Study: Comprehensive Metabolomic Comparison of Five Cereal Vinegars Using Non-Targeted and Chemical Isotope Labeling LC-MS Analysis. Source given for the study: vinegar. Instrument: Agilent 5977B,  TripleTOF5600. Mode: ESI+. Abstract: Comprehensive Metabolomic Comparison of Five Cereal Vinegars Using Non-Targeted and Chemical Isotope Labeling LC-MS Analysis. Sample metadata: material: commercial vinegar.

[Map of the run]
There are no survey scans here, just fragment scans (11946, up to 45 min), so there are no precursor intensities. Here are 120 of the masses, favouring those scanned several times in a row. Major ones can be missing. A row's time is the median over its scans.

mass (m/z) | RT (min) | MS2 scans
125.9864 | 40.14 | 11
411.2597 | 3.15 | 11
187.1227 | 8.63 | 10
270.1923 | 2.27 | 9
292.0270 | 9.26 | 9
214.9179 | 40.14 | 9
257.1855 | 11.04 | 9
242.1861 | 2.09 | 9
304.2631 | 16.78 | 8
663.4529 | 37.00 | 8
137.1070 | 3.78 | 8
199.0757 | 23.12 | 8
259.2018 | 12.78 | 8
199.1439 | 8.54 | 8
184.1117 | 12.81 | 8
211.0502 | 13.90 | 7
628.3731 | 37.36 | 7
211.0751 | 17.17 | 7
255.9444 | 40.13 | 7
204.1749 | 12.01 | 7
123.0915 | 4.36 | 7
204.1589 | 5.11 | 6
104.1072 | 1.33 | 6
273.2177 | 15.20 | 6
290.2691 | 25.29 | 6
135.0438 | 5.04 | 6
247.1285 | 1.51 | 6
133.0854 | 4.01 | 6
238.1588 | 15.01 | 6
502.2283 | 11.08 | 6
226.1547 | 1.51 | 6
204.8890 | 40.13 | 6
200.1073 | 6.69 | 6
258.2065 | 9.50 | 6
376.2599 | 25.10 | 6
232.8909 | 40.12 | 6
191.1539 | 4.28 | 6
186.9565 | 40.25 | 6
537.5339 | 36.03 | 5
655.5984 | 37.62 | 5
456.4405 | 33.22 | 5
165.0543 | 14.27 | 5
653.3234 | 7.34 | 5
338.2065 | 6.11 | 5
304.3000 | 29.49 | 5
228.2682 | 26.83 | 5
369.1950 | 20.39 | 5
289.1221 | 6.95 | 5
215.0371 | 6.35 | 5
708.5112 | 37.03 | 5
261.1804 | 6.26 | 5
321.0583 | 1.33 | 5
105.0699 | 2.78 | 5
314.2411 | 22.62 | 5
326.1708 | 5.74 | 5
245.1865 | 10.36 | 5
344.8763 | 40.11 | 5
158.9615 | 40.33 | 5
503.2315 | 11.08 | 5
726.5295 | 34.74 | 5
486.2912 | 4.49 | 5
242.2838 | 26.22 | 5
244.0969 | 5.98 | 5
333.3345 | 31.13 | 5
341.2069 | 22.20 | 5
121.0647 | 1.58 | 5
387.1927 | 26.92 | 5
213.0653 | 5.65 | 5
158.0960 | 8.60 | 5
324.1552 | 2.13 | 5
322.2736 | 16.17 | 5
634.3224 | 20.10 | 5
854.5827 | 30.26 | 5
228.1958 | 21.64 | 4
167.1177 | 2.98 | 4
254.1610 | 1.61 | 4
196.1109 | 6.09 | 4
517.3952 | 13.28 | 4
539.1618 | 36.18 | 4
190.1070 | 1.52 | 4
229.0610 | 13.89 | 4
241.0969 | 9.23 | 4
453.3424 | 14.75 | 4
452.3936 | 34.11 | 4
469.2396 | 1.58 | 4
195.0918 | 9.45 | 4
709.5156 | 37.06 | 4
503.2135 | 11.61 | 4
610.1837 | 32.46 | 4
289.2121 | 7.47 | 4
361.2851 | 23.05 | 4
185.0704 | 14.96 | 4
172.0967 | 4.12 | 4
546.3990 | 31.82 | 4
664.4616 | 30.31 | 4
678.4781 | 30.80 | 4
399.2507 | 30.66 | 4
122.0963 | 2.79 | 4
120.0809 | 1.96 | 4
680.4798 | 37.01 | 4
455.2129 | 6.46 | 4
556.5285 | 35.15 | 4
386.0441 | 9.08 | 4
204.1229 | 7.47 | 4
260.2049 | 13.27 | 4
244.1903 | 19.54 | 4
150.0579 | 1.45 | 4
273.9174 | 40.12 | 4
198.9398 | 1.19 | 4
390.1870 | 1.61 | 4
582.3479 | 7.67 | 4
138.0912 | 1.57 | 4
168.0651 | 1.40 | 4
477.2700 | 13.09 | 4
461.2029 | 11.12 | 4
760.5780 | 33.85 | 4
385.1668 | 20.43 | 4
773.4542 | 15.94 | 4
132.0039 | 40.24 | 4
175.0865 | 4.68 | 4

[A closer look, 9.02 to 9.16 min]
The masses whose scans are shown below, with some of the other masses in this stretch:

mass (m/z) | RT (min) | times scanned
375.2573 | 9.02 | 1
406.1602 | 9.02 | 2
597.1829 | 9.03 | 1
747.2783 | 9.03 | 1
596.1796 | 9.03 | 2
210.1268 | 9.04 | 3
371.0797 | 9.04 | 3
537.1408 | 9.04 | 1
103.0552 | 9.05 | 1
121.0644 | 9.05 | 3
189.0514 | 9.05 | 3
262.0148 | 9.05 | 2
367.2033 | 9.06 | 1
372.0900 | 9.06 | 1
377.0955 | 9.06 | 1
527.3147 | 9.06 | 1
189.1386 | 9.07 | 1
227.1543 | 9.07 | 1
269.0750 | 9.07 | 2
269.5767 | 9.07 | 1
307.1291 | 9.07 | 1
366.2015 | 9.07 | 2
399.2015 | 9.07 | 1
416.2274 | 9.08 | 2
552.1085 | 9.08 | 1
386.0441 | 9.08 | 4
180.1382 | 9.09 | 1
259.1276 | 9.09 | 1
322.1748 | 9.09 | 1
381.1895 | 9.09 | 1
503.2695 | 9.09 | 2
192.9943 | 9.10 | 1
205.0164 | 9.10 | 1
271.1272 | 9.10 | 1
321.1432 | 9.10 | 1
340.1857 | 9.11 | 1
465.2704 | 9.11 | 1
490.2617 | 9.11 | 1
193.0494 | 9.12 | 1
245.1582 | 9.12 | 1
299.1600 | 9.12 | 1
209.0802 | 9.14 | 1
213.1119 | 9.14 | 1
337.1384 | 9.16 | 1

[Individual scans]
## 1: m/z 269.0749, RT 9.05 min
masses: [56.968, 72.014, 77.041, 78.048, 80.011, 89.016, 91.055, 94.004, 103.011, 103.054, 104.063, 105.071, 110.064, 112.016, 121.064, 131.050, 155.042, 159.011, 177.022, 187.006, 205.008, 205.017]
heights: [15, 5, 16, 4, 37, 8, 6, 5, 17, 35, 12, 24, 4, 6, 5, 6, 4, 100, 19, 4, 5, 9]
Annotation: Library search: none. Formula: undetermined. By mass alone: 103.054 C8H7+, 91.055 C7H7+.

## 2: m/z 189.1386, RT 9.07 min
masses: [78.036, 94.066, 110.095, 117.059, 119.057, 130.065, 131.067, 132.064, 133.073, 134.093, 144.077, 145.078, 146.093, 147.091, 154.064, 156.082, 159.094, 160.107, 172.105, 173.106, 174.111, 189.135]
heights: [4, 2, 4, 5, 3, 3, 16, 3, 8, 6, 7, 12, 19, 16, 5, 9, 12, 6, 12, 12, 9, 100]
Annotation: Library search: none. Formula: undetermined. Neutral losses: C3H9N to 130.065. By mass alone: 130.065 C9H8N+, 94.066 C6H8N+. Possible markers: 130.065 (indole methylene).

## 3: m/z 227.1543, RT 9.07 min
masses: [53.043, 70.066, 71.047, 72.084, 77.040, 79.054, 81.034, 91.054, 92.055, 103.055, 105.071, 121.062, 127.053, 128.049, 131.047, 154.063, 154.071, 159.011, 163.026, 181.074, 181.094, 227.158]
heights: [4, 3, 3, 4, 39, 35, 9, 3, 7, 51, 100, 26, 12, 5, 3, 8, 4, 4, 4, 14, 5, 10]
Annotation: Best ion formula, uncertain: C15H19N2+. This ion alone may not settle the call.

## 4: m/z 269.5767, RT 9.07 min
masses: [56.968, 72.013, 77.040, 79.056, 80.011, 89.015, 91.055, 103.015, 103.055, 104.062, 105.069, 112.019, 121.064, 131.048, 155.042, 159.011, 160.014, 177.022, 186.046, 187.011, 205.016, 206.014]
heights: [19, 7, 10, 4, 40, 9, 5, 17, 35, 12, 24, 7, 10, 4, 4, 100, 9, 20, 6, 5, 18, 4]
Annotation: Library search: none. Formula: undetermined.

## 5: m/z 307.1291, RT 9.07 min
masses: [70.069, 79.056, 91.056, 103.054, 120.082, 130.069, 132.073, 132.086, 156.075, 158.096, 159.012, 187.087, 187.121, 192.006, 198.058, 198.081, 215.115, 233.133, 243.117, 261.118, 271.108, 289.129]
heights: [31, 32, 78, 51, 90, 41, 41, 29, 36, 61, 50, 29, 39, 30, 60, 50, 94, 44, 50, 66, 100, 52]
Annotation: Best ion formula, uncertain: C15H19N2O5+.

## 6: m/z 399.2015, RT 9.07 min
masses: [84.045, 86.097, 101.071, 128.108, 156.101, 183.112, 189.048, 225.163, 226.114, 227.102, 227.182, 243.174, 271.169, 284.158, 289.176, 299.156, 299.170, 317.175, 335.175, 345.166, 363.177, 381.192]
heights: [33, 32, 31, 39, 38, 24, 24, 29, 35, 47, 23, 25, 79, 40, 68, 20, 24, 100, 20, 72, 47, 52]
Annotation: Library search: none. Formula: undetermined. Neutral losses: H2O to 381.192. By mass alone: 128.108 C7H14NO+, 101.071 C4H9N2O+, 86.097 C5H12N+, 84.045 C4H6NO+. Possible markers: 86.097 (leucine or isoleucine immonium), 84.045 (glutamate or glutamine fragment).

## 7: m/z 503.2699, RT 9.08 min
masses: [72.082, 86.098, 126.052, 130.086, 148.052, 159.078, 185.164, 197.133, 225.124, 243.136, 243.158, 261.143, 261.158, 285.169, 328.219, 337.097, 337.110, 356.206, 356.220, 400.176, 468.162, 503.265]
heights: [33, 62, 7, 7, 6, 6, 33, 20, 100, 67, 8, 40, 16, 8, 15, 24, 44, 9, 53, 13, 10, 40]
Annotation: Best ion formula, uncertain: C22H39N4O9+.
Candidates for C22H38N4O9 [M+H]+, with the chance of each:
  CC(C)CC(N)C(=O)NC(CCC(=O)O)C(=O)NC(CCC(=O)O)C(=O)NC(CC(C)C)C(=O)O: 0.17
  not listed: 0.83

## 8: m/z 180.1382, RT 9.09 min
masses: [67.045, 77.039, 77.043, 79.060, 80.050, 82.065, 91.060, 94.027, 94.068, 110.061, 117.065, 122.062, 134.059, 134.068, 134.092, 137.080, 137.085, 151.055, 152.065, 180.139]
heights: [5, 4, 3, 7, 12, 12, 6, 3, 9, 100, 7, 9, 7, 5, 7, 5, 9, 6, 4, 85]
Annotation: Composition C11H18NO+; not identified further.

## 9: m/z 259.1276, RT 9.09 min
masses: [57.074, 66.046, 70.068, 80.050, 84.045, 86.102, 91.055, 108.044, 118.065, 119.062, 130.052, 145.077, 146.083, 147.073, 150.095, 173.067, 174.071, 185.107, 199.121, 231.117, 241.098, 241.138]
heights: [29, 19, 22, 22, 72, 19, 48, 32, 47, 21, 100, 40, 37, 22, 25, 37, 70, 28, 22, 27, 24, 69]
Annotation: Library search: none. Formula: undetermined. By mass alone: 118.065 C8H8N+, 91.055 C7H7+, 84.045 C4H6NO+, 80.050 C5H6N+. Possible markers: 91.055 (benzyl or tropylium), 84.045 (glutamate or glutamine fragment).

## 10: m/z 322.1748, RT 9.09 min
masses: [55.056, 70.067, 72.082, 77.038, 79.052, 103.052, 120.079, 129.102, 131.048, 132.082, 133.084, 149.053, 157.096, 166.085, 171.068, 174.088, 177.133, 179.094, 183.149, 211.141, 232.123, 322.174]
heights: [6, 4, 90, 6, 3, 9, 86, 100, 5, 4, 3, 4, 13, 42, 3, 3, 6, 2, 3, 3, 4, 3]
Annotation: Best ion formula, uncertain: C16H24N3O4+. A better scan would help confirm this.
Candidates for C16H23N3O4 [M+H]+, with the chance of each:
  Phe-Gly-Val, CC(C)C(NC(=O)CNC(=O)C(N)Cc1ccccc1)C(=O)O: 0.35
  not listed: 0.65

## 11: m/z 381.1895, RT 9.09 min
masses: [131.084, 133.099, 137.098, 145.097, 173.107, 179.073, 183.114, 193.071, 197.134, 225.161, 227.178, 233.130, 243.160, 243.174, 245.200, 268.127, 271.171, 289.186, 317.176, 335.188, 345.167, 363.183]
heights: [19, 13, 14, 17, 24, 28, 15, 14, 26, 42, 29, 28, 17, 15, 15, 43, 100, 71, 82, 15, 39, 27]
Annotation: Ion C20H29O7+, likely [M+H]+ of C20H28O7; structure open.

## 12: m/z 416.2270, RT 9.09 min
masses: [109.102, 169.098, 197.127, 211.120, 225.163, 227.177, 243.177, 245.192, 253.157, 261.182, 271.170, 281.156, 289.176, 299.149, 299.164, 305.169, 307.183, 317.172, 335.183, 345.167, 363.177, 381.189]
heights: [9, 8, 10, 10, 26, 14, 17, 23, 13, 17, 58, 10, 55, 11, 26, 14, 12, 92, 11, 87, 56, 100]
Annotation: Best ion formula, uncertain: C20H34NO8+. A better scan would help confirm this.

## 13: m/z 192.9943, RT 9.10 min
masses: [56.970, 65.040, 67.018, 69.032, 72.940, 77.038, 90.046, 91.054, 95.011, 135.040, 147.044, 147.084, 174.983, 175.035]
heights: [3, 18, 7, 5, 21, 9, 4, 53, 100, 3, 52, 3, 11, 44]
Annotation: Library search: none. Formula: undetermined.

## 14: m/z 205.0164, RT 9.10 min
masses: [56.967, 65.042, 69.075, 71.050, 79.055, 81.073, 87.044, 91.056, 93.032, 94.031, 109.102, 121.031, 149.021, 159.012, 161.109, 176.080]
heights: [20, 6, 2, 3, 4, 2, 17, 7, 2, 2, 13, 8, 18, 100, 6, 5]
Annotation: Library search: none. Formula candidates: C7H9O5S+, score 0.62. The first would be C7H8O5S as [M+H]+. Neutral losses: CH2O2 to 159.012. By mass alone: 87.044 C4H7O2+.

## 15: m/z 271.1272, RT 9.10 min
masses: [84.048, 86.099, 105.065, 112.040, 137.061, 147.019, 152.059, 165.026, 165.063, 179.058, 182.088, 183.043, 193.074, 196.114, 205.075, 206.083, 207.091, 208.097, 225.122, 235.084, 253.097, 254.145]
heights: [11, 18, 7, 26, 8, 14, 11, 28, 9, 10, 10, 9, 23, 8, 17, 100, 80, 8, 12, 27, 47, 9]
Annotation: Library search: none. Formula: undetermined. Neutral losses: CH2O2 to 225.122. By mass alone: 105.065 C3H9N2O2+.

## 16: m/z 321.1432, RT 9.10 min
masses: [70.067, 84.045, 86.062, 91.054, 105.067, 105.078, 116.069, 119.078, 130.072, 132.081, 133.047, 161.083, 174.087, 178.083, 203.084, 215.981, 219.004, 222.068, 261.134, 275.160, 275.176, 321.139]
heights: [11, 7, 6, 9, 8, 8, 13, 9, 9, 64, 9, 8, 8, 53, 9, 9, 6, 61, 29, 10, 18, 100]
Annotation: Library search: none. Formula: undetermined. By mass alone: 174.087 C6H12N3O3+, 132.081 C9H10N+, 91.054 C7H7+, 84.045 C4H6NO+.

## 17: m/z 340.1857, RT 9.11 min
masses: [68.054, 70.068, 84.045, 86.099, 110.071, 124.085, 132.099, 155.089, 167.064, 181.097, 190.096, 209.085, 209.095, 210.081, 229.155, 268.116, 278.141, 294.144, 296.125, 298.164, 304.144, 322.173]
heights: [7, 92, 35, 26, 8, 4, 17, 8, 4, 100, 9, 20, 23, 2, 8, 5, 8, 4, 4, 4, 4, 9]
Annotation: Ion C16H26N3O5+, likely [M+H]+ of C16H25N3O5; structure open.
Candidates for C16H25N3O5 [M+H]+, with the chance of each:
  CCC(C)C(NC(=O)C1CCC(=O)N1)C(=O)N1CCCC1C(=O)O: 0.06
  CC(C)CC(NC(=O)C1CCCN1C(=O)C1CCC(=O)N1)C(=O)O (in silico): 0.03
  CCC(C)C(NC(=O)C1CCCN1C(=O)C1CCC(=O)N1)C(=O)O (in silico): 0.03
  not listed: 0.88

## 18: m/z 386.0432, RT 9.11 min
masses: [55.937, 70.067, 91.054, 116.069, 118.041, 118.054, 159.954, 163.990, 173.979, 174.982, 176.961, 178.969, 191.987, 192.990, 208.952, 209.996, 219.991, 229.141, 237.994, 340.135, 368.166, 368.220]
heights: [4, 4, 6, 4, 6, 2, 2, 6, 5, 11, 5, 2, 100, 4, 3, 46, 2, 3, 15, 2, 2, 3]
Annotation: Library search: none. Formula candidates: C15H11F3N3O4S+, score 0.20. By mass alone: 91.054 C7H7+.

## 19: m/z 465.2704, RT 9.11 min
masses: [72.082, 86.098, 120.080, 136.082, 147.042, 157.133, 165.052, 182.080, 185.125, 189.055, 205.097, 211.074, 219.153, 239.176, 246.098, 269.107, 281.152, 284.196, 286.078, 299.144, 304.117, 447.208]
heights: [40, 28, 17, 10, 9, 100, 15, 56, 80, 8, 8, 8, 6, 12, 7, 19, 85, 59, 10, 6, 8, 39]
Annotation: Ion C23H37N4O6+, likely [M+H]+ of C23H36N4O6; structure open. Likely class: Polypeptides.

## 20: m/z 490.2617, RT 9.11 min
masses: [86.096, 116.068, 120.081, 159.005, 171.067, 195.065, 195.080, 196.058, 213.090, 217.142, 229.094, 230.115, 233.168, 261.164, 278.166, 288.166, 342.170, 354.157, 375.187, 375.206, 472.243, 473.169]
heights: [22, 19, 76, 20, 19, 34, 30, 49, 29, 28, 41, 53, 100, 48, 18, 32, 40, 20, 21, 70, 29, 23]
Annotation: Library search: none. Formula: undetermined. By mass alone: 120.081 C8H10N+, 86.096 C5H12N+. Possible markers: 120.081 (phenylalanine immonium), 86.096 (leucine or isoleucine immonium).

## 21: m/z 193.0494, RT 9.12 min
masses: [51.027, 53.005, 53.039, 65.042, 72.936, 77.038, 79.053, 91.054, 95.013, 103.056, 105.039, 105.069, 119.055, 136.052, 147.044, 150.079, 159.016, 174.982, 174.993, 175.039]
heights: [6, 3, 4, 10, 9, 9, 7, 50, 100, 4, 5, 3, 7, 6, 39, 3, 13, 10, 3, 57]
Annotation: Ion C10H9O4+, likely [M+H]+ of C10H8O4; structure open.
Candidates for C10H8O4 [M+H]+, with the chance of each:
  Furoin, O=C(c1ccco1)C(O)c1ccco1: 0.08
  furan-2-yl-[5-(hydroxymethyl)furan-2-yl]methanone, O=C(c1ccco1)c1ccc(CO)o1: 0.04
  not listed: 0.88

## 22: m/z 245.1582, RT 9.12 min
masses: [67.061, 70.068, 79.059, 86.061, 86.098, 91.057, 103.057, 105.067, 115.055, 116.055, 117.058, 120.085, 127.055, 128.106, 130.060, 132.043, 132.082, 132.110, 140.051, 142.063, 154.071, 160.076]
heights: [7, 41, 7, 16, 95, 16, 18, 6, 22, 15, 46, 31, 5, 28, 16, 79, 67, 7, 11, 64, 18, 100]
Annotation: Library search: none. Formula: undetermined.

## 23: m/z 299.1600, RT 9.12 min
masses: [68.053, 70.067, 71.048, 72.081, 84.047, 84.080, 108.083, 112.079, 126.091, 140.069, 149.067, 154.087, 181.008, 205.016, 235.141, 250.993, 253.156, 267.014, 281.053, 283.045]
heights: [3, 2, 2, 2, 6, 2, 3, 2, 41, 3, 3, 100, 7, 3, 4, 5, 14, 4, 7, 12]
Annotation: Ion C14H23N2O5+, likely [M+H]+ of C14H22N2O5; structure open. Likely class: Carboxylic acids and derivatives.

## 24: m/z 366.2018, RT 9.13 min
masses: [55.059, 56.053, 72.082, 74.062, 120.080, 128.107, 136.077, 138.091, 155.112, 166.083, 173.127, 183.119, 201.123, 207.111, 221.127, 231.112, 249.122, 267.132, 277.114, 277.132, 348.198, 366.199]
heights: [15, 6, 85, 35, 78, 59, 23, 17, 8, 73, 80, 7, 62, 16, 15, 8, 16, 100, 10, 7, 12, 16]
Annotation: Ion C18H28N3O5+, likely [M+H]+ of C18H27N3O5; structure open. Likely class: Polypeptides.
Candidates for C18H27N3O5 [M+H]+, with the chance of each:
  Val-Thr-Phe, CC(C)C(N)C(=O)NC(C(=O)NC(Cc1ccccc1)C(=O)O)C(C)O: 0.44
  not listed: 0.56

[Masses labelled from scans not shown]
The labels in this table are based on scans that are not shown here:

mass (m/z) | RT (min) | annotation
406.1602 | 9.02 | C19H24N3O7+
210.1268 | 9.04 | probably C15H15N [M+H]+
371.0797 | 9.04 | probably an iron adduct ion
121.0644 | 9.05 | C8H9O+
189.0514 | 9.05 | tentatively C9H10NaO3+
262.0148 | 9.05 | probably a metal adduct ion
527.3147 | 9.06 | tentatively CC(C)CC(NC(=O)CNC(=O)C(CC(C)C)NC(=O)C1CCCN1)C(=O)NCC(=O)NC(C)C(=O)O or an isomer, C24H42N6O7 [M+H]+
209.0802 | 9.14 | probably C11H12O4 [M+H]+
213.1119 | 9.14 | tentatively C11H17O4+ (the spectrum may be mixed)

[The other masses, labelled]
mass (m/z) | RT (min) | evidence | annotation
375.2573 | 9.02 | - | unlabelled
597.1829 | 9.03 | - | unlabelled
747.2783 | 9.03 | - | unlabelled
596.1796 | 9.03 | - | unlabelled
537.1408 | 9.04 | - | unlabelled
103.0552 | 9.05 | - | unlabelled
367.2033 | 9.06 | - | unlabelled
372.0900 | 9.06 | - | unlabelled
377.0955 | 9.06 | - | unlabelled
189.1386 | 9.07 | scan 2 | unlabelled
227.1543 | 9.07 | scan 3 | tentatively C15H19N2+
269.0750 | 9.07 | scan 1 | unlabelled
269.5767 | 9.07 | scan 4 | unlabelled
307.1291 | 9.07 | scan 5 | tentatively C15H19N2O5+
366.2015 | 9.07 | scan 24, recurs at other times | probably C18H27N3O5 [M+H]+ (perhaps background, or a peak's tail)
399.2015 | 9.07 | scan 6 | unlabelled
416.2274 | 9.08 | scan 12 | tentatively C20H34NO8+
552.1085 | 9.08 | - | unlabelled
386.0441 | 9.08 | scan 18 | unlabelled
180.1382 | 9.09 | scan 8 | C11H18NO+
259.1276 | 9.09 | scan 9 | unlabelled
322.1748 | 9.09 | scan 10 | tentatively C16H24N3O4+
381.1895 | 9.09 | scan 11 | probably C20H28O7 [M+H]+
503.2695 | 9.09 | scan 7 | tentatively C22H39N4O9+
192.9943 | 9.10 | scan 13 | unlabelled
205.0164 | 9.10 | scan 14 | unlabelled
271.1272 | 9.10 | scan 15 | unlabelled
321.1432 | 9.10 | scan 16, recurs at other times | unlabelled (perhaps background, or a peak's tail)
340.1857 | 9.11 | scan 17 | probably C16H25N3O5 [M+H]+
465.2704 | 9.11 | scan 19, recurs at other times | probably C23H36N4O6 [M+H]+ (perhaps background, or a peak's tail)
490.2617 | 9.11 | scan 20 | unlabelled
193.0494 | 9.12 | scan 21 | probably C10H8O4 [M+H]+
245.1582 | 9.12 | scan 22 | unlabelled
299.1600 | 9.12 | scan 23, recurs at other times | probably C14H22N2O5 [M+H]+ (perhaps background, or a peak's tail)
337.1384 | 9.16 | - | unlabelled